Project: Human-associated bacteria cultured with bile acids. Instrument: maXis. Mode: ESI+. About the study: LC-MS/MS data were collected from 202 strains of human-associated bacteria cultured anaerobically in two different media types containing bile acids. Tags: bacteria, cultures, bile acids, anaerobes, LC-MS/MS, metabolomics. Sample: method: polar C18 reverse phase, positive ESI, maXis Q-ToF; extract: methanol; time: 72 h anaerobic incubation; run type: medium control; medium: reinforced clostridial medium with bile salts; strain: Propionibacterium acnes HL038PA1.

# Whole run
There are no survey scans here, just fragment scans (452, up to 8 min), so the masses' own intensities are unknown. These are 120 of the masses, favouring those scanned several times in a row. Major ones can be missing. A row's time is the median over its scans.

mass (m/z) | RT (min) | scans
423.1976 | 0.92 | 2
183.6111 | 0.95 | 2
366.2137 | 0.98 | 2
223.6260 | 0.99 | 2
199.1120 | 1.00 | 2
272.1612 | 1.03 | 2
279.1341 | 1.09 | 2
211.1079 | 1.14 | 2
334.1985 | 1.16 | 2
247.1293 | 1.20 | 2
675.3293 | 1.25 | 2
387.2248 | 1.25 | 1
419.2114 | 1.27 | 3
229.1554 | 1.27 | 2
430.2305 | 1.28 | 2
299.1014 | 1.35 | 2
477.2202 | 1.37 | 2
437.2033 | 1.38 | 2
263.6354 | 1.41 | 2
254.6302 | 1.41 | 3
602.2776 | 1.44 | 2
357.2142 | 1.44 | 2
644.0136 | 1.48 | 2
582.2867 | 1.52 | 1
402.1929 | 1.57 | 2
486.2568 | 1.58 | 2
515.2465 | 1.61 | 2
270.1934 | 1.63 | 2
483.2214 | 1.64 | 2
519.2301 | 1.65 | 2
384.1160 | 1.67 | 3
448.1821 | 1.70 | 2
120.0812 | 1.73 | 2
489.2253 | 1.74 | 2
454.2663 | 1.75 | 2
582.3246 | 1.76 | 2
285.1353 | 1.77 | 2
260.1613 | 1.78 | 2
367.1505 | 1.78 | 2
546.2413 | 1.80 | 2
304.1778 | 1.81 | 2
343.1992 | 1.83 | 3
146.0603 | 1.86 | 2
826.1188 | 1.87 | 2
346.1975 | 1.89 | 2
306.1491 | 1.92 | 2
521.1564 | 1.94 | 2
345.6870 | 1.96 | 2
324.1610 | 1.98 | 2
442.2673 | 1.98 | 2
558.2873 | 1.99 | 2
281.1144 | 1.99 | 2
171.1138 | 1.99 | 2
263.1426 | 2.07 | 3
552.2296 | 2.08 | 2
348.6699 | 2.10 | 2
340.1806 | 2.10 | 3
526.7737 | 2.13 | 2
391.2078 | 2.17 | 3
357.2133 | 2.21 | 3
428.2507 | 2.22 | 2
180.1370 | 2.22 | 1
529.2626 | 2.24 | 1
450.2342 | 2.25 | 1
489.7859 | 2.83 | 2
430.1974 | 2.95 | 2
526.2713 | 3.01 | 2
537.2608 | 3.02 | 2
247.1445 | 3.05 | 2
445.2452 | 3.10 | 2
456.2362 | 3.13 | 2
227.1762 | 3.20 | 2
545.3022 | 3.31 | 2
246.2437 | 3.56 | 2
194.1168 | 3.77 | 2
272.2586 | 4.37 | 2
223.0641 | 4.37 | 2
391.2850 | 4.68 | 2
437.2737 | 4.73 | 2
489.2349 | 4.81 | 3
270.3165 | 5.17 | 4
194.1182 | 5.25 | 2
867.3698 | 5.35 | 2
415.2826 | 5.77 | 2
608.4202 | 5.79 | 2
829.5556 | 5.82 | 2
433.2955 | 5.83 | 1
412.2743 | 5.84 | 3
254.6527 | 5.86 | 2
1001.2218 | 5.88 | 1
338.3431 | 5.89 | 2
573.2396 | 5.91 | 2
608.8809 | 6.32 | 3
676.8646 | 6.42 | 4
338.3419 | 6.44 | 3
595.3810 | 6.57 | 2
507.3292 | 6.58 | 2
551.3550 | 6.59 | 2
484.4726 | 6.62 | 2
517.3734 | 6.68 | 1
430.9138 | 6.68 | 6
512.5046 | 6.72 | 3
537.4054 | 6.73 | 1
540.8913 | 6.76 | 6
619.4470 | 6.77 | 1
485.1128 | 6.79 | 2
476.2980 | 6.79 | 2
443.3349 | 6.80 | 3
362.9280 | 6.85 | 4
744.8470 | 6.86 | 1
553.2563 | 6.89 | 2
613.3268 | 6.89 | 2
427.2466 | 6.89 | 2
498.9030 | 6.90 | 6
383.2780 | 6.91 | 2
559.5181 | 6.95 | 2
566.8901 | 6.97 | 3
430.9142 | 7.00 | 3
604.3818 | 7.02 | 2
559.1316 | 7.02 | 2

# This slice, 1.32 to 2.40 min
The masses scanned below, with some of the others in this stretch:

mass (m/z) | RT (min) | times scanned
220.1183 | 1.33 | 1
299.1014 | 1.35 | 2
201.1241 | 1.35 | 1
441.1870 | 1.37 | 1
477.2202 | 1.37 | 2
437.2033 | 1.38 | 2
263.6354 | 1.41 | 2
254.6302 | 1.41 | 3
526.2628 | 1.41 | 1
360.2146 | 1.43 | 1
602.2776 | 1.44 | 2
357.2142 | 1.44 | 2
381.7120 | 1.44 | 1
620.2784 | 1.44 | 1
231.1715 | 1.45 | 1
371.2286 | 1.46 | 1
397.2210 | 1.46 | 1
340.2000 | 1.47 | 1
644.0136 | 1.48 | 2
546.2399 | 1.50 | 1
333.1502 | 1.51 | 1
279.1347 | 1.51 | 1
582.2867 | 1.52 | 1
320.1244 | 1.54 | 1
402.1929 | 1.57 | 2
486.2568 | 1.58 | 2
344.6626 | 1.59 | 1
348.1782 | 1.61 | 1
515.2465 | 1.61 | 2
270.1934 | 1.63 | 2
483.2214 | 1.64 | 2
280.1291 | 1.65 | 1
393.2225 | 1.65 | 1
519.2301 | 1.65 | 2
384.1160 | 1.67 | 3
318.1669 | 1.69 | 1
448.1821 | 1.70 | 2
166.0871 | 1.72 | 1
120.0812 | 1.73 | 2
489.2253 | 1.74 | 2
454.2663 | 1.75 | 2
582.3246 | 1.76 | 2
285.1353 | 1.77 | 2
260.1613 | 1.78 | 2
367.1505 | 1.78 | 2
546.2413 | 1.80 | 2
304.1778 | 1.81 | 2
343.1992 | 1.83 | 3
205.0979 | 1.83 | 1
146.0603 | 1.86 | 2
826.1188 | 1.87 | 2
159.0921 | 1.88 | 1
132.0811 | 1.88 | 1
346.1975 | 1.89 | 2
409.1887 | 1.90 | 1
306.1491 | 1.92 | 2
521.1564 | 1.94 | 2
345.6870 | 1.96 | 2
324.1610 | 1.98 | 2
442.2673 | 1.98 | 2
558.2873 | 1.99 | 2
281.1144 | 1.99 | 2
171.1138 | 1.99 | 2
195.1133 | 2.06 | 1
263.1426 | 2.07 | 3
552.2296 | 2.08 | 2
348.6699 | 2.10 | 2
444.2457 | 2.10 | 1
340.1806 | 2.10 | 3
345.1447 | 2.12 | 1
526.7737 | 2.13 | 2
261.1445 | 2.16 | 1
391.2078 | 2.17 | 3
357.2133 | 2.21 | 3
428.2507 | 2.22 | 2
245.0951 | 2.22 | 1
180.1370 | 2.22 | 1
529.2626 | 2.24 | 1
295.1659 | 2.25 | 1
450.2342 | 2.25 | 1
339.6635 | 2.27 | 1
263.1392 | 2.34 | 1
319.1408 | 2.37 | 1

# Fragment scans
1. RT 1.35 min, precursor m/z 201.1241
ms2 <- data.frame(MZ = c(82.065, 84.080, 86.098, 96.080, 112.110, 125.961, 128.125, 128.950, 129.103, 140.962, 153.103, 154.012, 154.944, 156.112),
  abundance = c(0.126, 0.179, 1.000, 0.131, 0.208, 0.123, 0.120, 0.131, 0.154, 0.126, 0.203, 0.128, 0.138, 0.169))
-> The ion is C9H17N2O3+. A better scan would help confirm this.

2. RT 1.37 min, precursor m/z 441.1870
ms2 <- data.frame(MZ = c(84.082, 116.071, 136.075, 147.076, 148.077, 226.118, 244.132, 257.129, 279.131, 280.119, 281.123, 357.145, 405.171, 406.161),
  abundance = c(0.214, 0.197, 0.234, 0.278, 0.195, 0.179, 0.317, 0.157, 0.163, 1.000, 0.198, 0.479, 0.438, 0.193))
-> Likely formula C20H28N2O9 ([M+H]+, ion C20H29N2O9+). A better scan would help confirm this. Confidence 0.86.
Assigned peaks:
  116.071: C5H10NO2+
  136.075: C8H10NO+
  147.076: C5H11N2O3+
  257.129: C15H17N2O2+ loss of C5H12O7
  280.119: C14H18NO5+ loss of C6H11NO4
  357.145: C19H21N2O5+
Chance of each structure for C20H28N2O9 [M+H]+:
  O=C(CNC(Cc1ccc(O)cc1)C(=O)N1CCCC1C(=O)O)C(O)C(O)C(O)CO (in silico) 0.06
  O=C(O)C1CCCN1C(=O)C(Cc1ccc(O)cc1)NCC1(O)OC(CO)C(O)C1O (in silico) 0.05
  none of these 0.89

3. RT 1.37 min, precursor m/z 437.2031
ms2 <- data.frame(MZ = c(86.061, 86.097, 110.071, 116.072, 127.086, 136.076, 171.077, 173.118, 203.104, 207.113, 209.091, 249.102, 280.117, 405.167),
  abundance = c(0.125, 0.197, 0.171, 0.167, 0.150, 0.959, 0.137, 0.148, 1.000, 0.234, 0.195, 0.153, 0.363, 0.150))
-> Best ion formula, uncertain: C20H29N4O7+. A better scan would help confirm this. Confidence 0.76.
Assigned peaks:
  86.061: C4H8NO+
  86.097: C5H12N+
  110.071: C5H8N3+
  127.086: C6H11N2O+
  136.076: C8H10NO+
  171.077: C7H11N2O3+
  173.118: C9H17O3+
  203.104: C8H15N2O4+
  207.113: C11H15N2O2+
  209.091: C10H13N2O3+
  280.117: C14H18NO5+ loss of C6H11N3O2

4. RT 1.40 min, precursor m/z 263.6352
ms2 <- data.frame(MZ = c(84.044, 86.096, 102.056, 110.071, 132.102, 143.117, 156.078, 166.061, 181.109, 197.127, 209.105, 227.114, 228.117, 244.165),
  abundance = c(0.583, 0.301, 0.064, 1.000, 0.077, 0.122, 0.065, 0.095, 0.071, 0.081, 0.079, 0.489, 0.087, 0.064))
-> No confident formula. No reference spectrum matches.

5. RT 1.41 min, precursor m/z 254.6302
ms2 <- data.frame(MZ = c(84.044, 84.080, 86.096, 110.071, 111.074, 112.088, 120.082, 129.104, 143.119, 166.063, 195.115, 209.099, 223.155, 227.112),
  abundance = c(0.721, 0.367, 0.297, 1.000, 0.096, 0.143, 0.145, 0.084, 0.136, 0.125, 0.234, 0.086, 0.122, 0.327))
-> No confident formula. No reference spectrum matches.

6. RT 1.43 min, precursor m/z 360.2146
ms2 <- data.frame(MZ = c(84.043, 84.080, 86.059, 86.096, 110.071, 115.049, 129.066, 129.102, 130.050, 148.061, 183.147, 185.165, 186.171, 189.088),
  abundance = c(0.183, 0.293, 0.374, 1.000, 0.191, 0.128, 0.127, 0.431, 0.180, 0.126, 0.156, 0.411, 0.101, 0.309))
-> Likely formula C16H29N3O6 ([M+H]+, ion C16H30N3O6+). A better scan would help confirm this. Confidence 0.74.
Assigned peaks:
  84.080: C5H10N+
  86.059: C4H8NO+
  86.096: C5H12N+
  110.071: C5H8N3+
  129.066: C5H9N2O2+
  130.050: C5H8NO3+
  148.061: C5H10NO4+
  185.165: C10H21N2O+ loss of C6H9NO5
  189.088: C7H13N2O4+ loss of C9H17NO2
Chance of each structure for C16H29N3O6 [M+H]+:
  Leu-Val-Glu, CC(C)CC(N)C(=O)NC(C(=O)NC(CCC(=O)O)C(=O)O)C(C)C 0.20
  Ile-Val-Glu, CCC(C)C(N)C(=O)NC(C(=O)NC(CCC(=O)O)C(=O)O)C(C)C 0.10
  Val-Ile-Glu, CCC(C)C(NC(=O)C(N)C(C)C)C(=O)NC(CCC(=O)O)C(=O)O 0.06
  CCCC(NC(=O)C(N)CC(C)C)C(=O)NC(CCC(=O)O)C(=O)O (in silico) 0.03
  none of these 0.61

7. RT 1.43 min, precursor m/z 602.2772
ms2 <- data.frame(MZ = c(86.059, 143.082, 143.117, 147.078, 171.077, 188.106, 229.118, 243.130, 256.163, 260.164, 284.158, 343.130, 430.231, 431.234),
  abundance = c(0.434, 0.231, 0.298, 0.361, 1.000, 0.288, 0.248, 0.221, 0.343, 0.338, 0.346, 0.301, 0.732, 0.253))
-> Likely formula C24H39N7O11 ([M+H]+, ion C24H40N7O11+). A better scan would help confirm this. Confidence 0.89.
Assigned peaks:
  86.059: C4H8NO+
  143.082: C6H11N2O2+
  171.077: C7H11N2O3+
  188.106: C12H14NO+
  229.118: C10H17N2O4+
  243.130: C6H19N4O6+
  256.163: C7H22N5O5+

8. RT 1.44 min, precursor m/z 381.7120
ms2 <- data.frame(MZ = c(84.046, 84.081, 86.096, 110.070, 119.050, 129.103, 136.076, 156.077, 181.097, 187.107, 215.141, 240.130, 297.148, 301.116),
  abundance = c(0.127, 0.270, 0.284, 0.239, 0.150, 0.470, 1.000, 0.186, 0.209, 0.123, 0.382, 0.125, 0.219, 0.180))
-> Low-mass fragments fit 156.077 C6H10N3O2+, 86.096 C5H12N+, 84.081 C5H10N+. No confident formula. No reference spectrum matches.

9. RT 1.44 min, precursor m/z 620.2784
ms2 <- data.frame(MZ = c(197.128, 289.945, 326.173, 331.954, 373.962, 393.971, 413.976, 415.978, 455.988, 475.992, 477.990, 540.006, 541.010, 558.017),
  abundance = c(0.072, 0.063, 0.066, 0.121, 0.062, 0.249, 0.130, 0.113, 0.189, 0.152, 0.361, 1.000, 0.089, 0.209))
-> Best ion formula, uncertain: C25H42N5O13+. A better scan would help confirm this. Some main peaks are unassigned, so the spectrum may be mixed.

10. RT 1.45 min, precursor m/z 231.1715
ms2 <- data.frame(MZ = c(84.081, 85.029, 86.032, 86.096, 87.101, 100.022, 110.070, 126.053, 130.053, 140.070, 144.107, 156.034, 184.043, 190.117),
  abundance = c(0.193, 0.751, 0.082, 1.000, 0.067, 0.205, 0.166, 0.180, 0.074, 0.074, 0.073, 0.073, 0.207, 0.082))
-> [M+H]+ of C11H22N2O3; a weak lead is ValylIsoleucine, CCC(C)C(NC(=O)C(N)C(C)C)C(=O)O or something close to it. Confidence 0.57. Class: Carboxylic acids and derivatives. A better scan would help confirm this.
Assigned peaks:
  84.081: C5H10N+ loss of C6H13NO3
  85.029: C4H5O2+ loss of C7H18N2O
  86.096: C5H12N+ loss of C6H11NO3

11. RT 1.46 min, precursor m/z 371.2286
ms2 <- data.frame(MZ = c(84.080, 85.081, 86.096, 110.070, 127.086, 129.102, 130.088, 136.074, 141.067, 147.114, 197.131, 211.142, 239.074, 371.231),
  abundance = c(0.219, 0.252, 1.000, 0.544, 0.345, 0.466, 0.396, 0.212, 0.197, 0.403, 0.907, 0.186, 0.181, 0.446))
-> The ion is C17H31N4O5+. A better scan would help confirm this.

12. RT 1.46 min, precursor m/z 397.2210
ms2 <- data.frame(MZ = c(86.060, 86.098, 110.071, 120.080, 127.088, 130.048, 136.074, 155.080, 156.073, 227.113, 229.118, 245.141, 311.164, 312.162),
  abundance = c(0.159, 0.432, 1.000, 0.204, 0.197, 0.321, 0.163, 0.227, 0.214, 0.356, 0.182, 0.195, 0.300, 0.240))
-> Best ion formula, uncertain: C17H29N6O5+. A better scan would help confirm this. Confidence 0.63.
Assigned peaks:
  86.060: C4H8NO+
  110.071: C5H8N3+
  120.080: C8H10N+
  136.074: C6H8N4+•
  155.080: C5H9N5O+•
  227.113: C9H15N4O3+ loss of C8H14N2O2
  229.118: C10H17N2O4+ loss of C7H12N4O

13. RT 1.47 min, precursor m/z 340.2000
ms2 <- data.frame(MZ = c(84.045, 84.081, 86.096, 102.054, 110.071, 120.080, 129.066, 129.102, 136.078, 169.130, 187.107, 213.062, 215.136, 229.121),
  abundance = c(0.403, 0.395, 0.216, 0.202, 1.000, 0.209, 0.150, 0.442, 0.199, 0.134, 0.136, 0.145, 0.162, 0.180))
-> Low-mass fragments fit 129.066 C5H9N2O2+, 110.071 C5H8N3+, 102.054 C4H8NO2+, 86.096 C5H12N+, 84.081 C5H10N+, 84.045 C4H6NO+. No confident formula. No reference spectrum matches.

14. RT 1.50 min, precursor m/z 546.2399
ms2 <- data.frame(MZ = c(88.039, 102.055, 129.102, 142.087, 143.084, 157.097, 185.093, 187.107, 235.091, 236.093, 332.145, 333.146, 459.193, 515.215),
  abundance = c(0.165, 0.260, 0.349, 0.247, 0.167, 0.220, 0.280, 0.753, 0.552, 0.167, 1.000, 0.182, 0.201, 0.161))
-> Best ion formula, uncertain: C22H36N5O11+. A better scan would help confirm this. Confidence 0.77.
Assigned peaks:
  88.039: C3H6NO2+
  102.055: C4H8NO2+
  157.097: C7H13N2O2+
  185.093: C8H13N2O3+
  332.145: C13H22N3O7+

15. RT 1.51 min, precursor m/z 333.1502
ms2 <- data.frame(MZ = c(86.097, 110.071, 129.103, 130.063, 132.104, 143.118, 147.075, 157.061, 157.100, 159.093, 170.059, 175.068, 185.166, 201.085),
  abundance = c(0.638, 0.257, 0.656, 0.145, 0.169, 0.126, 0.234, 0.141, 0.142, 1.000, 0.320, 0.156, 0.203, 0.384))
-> Low-mass fragments fit 110.071 C5H8N3+, 86.097 C5H12N+. No confident formula. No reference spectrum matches.

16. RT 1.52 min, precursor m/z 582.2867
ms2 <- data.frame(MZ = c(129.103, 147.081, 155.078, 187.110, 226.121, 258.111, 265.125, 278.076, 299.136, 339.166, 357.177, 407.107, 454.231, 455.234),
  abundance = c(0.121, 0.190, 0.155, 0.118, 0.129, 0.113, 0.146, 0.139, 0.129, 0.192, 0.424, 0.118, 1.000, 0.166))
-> Best ion formula, uncertain: C25H40N7O9+. A better scan would help confirm this. Confidence 0.73.
Assigned peaks:
  147.081: C10H11O+
  187.110: C11H13N3+•
  258.111: C11H12N7O+
  265.125: C7H17N6O5+
  299.136: C12H19N4O5+
  357.177: C15H25N4O6+
  454.231: C20H32N5O7+ loss of C5H8N2O2
Chance of each structure for C25H39N7O9 [M+H]+:
  CC(N)C(=O)NCC(=O)N1CCCC1C(=O)N1CC(O)CC1C(=O)NCC(=O)N1CCCC1C(=O)NC(C)C(=O)O (in silico) 0.10
  none of these 0.90

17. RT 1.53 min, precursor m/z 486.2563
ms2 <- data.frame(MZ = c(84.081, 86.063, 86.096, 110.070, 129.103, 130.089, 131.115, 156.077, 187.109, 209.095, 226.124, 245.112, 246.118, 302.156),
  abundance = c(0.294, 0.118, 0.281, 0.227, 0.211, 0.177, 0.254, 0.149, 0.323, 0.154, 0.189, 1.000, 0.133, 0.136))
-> Best ion formula, uncertain: C21H36N5O8+. A better scan would help confirm this. Confidence 0.63.
Assigned peaks:
  84.081: C5H10N+
  86.096: C5H12N+
  156.077: C6H10N3O2+
  187.109: C8H15N2O3+
  302.156: C9H24N3O8+ loss of C12H12N2

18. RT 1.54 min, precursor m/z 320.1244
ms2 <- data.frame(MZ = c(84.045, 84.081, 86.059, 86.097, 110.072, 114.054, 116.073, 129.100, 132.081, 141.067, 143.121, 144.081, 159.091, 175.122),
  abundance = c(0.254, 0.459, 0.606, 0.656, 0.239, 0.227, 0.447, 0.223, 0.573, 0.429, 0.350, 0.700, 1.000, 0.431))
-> [M+H]+ of C15H17N3O5; a weak lead is Tryptophyl-Aspartate, NC(Cc1c[nH]c2ccccc12)C(=O)NC(CC(=O)O)C(=O)O or something close to it. Confidence 0.62.
Assigned peaks:
  84.045: C4H6NO+
  84.081: C5H10N+
  86.059: C4H8NO+
  86.097: C5H12N+
  110.072: C5H8N3+
  132.081: C9H10N+ loss of C6H8N2O5
  141.067: C6H9N2O2+ loss of C9H9NO3
  144.081: C10H10N+ loss of C5H8N2O5
  159.091: C10H11N2+ loss of C5H7NO5

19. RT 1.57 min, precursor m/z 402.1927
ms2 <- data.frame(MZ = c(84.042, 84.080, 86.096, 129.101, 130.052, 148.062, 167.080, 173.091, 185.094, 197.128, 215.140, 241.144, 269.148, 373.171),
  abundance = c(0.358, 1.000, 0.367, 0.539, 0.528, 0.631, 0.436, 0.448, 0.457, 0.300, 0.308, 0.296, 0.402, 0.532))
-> Low-mass fragments fit 86.096 C5H12N+, 84.080 C5H10N+. No confident formula. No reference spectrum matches.

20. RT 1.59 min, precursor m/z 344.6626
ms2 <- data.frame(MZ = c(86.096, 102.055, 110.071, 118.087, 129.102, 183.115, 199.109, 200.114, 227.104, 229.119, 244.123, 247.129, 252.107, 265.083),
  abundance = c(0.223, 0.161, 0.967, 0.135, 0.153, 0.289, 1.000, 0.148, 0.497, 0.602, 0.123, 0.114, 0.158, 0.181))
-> Low-mass fragments fit 118.087 C5H12NO2+, 102.055 C4H8NO2+, 86.096 C5H12N+. No confident formula. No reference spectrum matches.

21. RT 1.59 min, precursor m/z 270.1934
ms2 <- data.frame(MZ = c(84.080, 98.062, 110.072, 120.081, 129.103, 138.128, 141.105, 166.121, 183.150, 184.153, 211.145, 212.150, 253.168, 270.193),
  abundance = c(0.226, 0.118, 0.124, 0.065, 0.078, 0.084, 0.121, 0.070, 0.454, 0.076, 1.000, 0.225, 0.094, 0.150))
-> [M+H]+ of C12H23N5O2; a weak lead is cyclo(L-Leu-Arg), CC(C)CC1NC(=O)C(CCCNC(=N)N)NC1=O or something close to it. Confidence 0.58.
Assigned peaks:
  84.080: C5H10N+ loss of C7H14N4O2
  110.072: C5H8N3+ loss of C7H16N2O2
  120.081: C8H10N+ loss of C4H14N4O2
  138.128: C9H16N+ loss of C3H8N4O2
  183.150: C10H19N2O+ loss of C2H5N3O
  211.145: C11H19N2O2+ loss of CH5N3
  253.168: C12H21N4O2+ loss of NH3
  270.193: C12H24N5O2+ precursor

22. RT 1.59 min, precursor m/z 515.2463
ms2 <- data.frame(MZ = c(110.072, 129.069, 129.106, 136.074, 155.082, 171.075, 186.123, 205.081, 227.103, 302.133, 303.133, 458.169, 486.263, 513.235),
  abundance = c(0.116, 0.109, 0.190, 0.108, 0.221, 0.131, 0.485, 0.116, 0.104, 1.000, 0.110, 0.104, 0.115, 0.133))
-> Likely formula C21H34N6O9 ([M+H]+, ion C21H35N6O9+). A better scan would help confirm this. Confidence 0.87.
Assigned peaks:
  110.072: C5H8N3+
  129.069: C10H9+
  155.082: C7H11N2O2+
  171.075: C5H9N5O2+•
  186.123: C8H16N3O2+
  303.133: C16H19N2O4+
Chance of each structure for C21H34N6O9 [M+H]+:
  CC(C)C(NC(=O)C(N)CC(N)=O)C(=O)N1CCCC1C(=O)NCC(=O)NC(CCC(=O)O)C(=O)O (in silico) 0.11
  none of these 0.89

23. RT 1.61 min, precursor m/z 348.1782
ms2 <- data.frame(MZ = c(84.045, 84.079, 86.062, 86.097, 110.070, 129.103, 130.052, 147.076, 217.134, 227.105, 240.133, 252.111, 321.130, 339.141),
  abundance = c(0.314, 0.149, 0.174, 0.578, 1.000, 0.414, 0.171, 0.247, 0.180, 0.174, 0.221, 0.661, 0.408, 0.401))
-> Low-mass fragments fit 147.076 C5H11N2O3+, 110.070 C5H8N3+, 86.097 C5H12N+, 84.045 C4H6NO+. No confident formula. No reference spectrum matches.

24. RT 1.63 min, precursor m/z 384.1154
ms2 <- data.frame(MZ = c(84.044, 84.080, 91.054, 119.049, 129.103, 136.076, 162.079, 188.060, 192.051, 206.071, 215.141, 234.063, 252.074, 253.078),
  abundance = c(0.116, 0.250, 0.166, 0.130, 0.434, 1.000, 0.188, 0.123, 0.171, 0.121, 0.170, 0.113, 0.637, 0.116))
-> [M+H]+ of C14H17N5O8, probably S-N6-succinyladenosine, O=C(O)CC(Nc1ncnc2c1ncn2C1OC(CO)C(O)C1O)C(=O)O. Confidence 0.78. Class: Purine nucleosides.
Assigned peaks:
  84.044: C4H6NO+
  84.080: C5H10N+
  91.054: C7H7+
  119.049: C8H7O+
  136.076: C8H10NO+
  162.079: C9H10N2O+•
  206.071: C13H8N3+
  234.063: C9H8N5O3+ loss of C5H10O5
  252.074: C9H10N5O4+ (piece *n1cnc2c(NC(CC(=O)O)C(=O)O)ncnc21)
Chance of each structure for C14H17N5O8 [M+H]+:
  S-N6-succinyladenosine, O=C(O)CC(Nc1ncnc2c1ncn2C1OC(CO)C(O)C1O)C(=O)O 0.78
  none of these 0.22

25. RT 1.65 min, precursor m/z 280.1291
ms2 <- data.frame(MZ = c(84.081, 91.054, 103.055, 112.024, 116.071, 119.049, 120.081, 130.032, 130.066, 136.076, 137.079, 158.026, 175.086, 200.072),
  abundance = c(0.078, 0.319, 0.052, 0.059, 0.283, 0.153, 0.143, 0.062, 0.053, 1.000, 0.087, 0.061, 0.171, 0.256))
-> [M+H]+ of C13H17N3O4; a weak lead is asparaginyl-phenylalanine, NC(=O)CC(N)C(=O)NC(Cc1ccccc1)C(=O)O or something close to it. Confidence 0.51.
Assigned peaks:
  84.081: C5H10N+ loss of C8H8N2O4
  91.054: C7H7+ loss of C6H11N3O4
  103.055: C8H7+ loss of C5H11N3O4
  116.071: C5H10NO2+ loss of C8H8N2O2
  119.049: C8H7O+ loss of C5H11N3O3
  120.081: C8H10N+ loss of C5H8N2O4
  130.066: C9H8N+ loss of C4H10N2O4
  136.076: C8H10NO+ loss of C5H8N2O3
  175.086: C10H11N2O+ loss of C3H7NO3
  200.072: C12H10NO2+

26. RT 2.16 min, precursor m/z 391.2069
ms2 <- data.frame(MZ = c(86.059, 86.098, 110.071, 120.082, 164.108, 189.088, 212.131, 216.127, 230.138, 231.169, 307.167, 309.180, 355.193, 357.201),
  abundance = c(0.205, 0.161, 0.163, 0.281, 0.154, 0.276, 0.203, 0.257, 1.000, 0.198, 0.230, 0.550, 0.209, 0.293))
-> Likely formula C17H30N2O8 ([M+H]+, ion C17H31N2O8+). A better scan would help confirm this. Confidence 0.75.
Assigned peaks:
  120.082: C8H10N+
  164.108: C10H14NO+
  189.088: C7H13N2O4+
  212.131: C14H16N2+•
  230.138: C11H20NO4+ loss of C6H11NO4
  307.167: C16H23N2O4+
  309.180: C16H25N2O4+

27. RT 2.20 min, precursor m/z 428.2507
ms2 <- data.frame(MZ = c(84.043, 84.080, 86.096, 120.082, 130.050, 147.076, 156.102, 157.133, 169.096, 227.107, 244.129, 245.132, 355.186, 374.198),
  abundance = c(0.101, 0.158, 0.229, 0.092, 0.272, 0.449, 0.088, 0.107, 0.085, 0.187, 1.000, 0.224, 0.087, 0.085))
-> Best ion formula, uncertain: C19H34N5O6+. Confidence 0.61.
Assigned peaks:
  84.080: C5H10N+
  86.096: C5H12N+
  130.050: C5H8NO3+
  147.076: C5H11N2O3+
  156.102: C8H14NO2+
  227.107: C15H15O2+
  244.129: C10H18N3O4+ loss of C9H16N2O2
  355.186: C17H27N2O6+ loss of C2H7N3

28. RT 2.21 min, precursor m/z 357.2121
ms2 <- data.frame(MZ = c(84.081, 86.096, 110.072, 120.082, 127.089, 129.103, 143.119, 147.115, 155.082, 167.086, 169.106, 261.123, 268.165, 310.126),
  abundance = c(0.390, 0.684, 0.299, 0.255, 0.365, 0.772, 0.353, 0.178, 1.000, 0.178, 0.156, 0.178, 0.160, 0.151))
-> Best ion formula, uncertain: C16H29N4O5+. A better scan would help confirm this. Confidence 0.82.
Assigned peaks:
  84.081: C5H10N+
  86.096: C5H12N+
  110.072: C5H8N3+
  120.082: C8H10N+
  155.082: C7H11N2O2+
  167.086: C13H11+
  261.123: C14H17N2O3+
  268.165: C13H22N3O3+ loss of C3H7NO2

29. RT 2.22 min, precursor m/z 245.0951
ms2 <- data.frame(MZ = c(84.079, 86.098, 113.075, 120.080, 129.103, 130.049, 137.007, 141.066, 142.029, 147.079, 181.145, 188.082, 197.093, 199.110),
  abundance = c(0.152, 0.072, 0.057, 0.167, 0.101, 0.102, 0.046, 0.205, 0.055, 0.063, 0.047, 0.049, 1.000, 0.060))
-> Best ion formula, uncertain: C10H17N2O3S+. Confidence 0.67.
Assigned peaks:
  120.080: C8H10N+ loss of C2H7NO3S
  130.049: C5H8NO3+ loss of C5H9NS
  137.007: C7H5OS+
  141.066: C6H9N2O2+ loss of C4H8OS
  197.093: C9H13N2O3+ loss of CH4S

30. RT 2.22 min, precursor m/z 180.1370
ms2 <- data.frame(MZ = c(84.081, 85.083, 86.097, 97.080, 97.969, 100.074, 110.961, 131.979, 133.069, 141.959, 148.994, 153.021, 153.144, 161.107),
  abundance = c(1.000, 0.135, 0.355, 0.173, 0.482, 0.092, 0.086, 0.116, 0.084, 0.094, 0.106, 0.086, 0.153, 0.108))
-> Low-mass fragments fit 86.097 C5H12N+, 84.081 C5H10N+. No confident formula. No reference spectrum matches.

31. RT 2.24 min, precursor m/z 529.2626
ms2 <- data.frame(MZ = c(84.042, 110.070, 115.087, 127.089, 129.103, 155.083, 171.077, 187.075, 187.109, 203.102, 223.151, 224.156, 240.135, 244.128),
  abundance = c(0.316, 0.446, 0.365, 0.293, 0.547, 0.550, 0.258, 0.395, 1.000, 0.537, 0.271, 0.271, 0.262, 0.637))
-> Low-mass fragments fit 115.087 C5H11N2O+. No confident formula. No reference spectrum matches.

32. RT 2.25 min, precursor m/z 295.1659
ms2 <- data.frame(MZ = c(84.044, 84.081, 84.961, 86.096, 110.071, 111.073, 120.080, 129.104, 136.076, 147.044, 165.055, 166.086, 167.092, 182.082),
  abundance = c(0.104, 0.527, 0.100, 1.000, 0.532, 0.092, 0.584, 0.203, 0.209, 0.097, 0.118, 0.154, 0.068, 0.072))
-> Likely H-Leu-Tyr-OH, CC(C)CC(N)C(=O)NC(Cc1ccc(O)cc1)C(=O)O or a close isomer (C15H22N2O4, [M+H]+). Confidence 0.76. Class: Carboxylic acids and derivatives.
Assigned peaks:
  84.044: C4H6NO+
  84.081: C5H10N+
  86.096: C5H12N+
  136.076: C8H10NO+ loss of C7H13NO3
  147.044: C9H7O2+ loss of C6H16N2O2
  165.055: C9H9O3+ loss of C6H14N2O
  166.086: C9H12NO2+ loss of C6H11NO2
  182.082: C9H12NO3+ loss of C6H11NO
Chance of each structure for C15H22N2O4 [M+H]+:
  H-Leu-Tyr-OH, CC(C)CC(N)C(=O)NC(Cc1ccc(O)cc1)C(=O)O 0.12
  2-(6-aminohexanoylamino)-3-(4-hydroxyphenyl)propanoic acid, NCCCCCC(=O)NC(Cc1ccc(O)cc1)C(=O)O 0.05
  none of these 0.83

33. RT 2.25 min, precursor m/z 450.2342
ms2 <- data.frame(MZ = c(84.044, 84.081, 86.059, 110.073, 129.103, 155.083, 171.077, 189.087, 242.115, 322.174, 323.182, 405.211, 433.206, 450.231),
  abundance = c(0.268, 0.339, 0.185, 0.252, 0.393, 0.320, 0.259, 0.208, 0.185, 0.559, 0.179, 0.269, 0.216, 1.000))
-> Likely formula C19H33N5O6 ([M+Na]+, ion C19H33N5NaO6+). Another ion of the same compound would help confirm this. Confidence 0.84.
Assigned peaks:
  84.044: C4H6NO+
  84.081: C5H10N+
  171.077: C7H11N2O3+
  189.087: C7H13N2O4+
  322.174: C14H25N3NaO4+ loss of C5H8N2O2
  323.182: C16H28NaO5+ loss of C3H5N5O
  405.211: C18H30N4NaO5+ loss of CH3NO
  433.206: C19H30N4NaO6+ loss of NH3
  450.231: C19H33N5NaO6+ precursor

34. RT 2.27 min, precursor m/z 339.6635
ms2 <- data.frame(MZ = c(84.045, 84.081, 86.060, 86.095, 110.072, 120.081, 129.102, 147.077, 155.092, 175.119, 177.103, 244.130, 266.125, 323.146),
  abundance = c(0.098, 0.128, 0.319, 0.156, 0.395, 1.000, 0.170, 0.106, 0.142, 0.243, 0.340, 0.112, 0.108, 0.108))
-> Low-mass fragments fit 120.081 C8H10N+, 86.060 C4H8NO+, 84.081 C5H10N+, 84.045 C4H6NO+. No confident formula. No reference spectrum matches.

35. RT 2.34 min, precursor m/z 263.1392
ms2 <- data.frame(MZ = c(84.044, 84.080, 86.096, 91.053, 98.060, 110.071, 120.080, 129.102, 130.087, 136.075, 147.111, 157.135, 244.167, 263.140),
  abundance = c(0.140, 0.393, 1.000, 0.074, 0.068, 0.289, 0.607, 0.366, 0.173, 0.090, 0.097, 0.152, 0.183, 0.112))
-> Likely formula C14H18N2O3 ([M+H]+, ion C14H19N2O3+). A better scan would help confirm this. Confidence 0.90.
Assigned peaks:
  84.044: C4H6NO+ loss of C10H13NO2
  84.080: C5H10N+ loss of C9H9NO3
  86.096: C5H12N+ loss of C9H7NO3
  98.060: C5H8NO+ loss of C9H11NO2
  120.080: C8H10N+ loss of C6H9NO3
  130.087: C6H12NO2+ loss of C8H7NO
  136.075: C8H10NO+ loss of C6H9NO2
  263.140: C14H19N2O3+ precursor

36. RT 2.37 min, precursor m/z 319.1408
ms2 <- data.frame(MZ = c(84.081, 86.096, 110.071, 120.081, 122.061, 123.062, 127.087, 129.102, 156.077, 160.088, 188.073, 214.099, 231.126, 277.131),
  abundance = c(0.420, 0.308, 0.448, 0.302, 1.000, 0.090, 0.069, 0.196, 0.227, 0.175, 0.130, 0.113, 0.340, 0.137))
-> Likely formula C15H18N4O4 ([M+H]+, ion C15H19N4O4+). Confidence 0.78.
Assigned peaks:
  84.081: C5H10N+
  86.096: C5H12N+
  110.071: C5H8N3+
  120.081: C8H10N+ loss of C7H9N3O4
  122.061: C7H8NO+ loss of C8H11N3O3
  127.087: C6H11N2O+ loss of C9H8N2O3
  156.077: C6H10N3O2+ loss of C9H9NO2
  160.088: C11H12O+•
  231.126: C14H17NO2+•

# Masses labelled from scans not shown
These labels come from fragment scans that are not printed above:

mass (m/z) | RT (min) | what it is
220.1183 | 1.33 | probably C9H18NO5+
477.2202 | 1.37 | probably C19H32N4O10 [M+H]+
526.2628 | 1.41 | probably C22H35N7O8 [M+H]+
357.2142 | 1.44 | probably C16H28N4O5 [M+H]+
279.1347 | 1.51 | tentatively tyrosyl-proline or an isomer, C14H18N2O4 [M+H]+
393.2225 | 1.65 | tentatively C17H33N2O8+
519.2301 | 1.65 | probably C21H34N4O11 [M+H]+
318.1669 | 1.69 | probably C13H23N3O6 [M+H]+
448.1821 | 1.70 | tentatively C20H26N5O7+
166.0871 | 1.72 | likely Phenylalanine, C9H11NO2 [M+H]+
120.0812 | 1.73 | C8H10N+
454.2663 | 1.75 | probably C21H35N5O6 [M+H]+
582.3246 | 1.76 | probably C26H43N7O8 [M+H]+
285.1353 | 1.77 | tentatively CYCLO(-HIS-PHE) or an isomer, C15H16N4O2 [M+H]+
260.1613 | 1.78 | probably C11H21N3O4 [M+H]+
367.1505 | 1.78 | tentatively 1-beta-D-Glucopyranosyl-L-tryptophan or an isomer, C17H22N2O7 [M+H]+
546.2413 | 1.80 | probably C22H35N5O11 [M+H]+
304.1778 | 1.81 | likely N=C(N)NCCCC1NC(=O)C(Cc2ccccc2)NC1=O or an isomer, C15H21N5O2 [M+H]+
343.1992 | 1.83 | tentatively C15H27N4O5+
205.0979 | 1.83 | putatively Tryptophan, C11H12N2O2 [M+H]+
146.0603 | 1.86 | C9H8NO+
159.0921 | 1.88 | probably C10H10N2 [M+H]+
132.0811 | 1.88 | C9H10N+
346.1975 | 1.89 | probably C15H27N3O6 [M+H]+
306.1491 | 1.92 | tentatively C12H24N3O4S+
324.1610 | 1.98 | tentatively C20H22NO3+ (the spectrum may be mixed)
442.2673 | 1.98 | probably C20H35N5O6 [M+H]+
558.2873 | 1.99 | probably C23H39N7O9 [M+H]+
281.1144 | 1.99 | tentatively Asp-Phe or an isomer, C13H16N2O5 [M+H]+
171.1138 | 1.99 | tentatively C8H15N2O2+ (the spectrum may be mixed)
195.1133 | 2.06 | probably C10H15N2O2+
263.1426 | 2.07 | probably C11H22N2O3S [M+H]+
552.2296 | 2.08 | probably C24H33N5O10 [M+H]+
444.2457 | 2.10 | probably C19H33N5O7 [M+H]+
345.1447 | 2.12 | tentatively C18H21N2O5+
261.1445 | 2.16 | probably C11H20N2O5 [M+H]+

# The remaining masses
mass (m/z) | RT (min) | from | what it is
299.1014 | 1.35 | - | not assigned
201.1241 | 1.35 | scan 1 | probably C9H17N2O3+
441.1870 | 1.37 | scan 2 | probably C20H28N2O9 [M+H]+
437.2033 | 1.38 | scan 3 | tentatively C20H29N4O7+
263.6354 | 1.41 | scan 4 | not assigned
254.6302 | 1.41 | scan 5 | not assigned
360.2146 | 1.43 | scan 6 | probably C16H29N3O6 [M+H]+
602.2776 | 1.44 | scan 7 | probably C24H39N7O11 [M+H]+
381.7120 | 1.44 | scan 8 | not assigned
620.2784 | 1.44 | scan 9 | tentatively C25H42N5O13+ (the spectrum may be mixed)
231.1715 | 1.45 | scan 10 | tentatively ValylIsoleucine or an isomer, C11H22N2O3 [M+H]+
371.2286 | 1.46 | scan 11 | probably C17H31N4O5+
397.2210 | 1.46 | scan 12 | tentatively C17H29N6O5+
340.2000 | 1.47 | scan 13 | not assigned
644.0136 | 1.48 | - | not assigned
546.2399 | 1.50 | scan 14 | tentatively C22H36N5O11+
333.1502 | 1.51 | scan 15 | not assigned
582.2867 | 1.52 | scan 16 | tentatively C25H40N7O9+
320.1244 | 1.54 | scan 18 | tentatively Tryptophyl-Aspartate or an isomer, C15H17N3O5 [M+H]+
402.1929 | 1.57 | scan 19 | not assigned
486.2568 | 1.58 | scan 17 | tentatively C21H36N5O8+
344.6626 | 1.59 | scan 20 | not assigned
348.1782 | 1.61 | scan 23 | not assigned
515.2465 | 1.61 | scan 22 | probably C21H34N6O9 [M+H]+
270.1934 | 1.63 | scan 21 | tentatively cyclo(L-Leu-Arg) or an isomer, C12H23N5O2 [M+H]+
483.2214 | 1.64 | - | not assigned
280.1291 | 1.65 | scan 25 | tentatively asparaginyl-phenylalanine or an isomer, C13H17N3O4 [M+H]+
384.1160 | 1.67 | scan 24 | likely S-N6-succinyladenosine, C14H17N5O8 [M+H]+
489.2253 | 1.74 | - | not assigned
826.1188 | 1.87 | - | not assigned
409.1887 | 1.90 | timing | probably [2M+H]+ of the molecule that gives 205.0979 (putatively Tryptophan)
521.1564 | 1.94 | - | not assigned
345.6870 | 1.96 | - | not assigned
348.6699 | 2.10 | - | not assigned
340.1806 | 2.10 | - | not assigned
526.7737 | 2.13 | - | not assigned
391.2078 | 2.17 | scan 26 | probably C17H30N2O8 [M+H]+
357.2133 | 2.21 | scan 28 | tentatively C16H29N4O5+
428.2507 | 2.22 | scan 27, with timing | probably [M+H]+ of the molecule that gives 450.2342 (C19H33N5O6)
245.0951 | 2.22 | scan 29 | tentatively C10H17N2O3S+
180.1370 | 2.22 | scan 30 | not assigned
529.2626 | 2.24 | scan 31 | not assigned
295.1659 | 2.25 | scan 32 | likely H-Leu-Tyr-OH or an isomer, C15H22N2O4 [M+H]+
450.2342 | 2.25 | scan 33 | probably C19H33N5O6 [M+Na]+
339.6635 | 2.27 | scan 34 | not assigned
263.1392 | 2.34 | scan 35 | probably C14H18N2O3 [M+H]+
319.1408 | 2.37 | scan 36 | probably C15H18N4O4 [M+H]+

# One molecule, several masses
- At 1.83 min, 2 masses probably come from one molecule, putatively Tryptophan (C11H12N2O2): 205.0979 [M+H]+ and 409.1887 [2M+H]+.
- At 2.25 min, 2 masses probably come from one molecule, C19H33N5O6: 450.2342 [M+Na]+ and 428.2507 [M+H]+.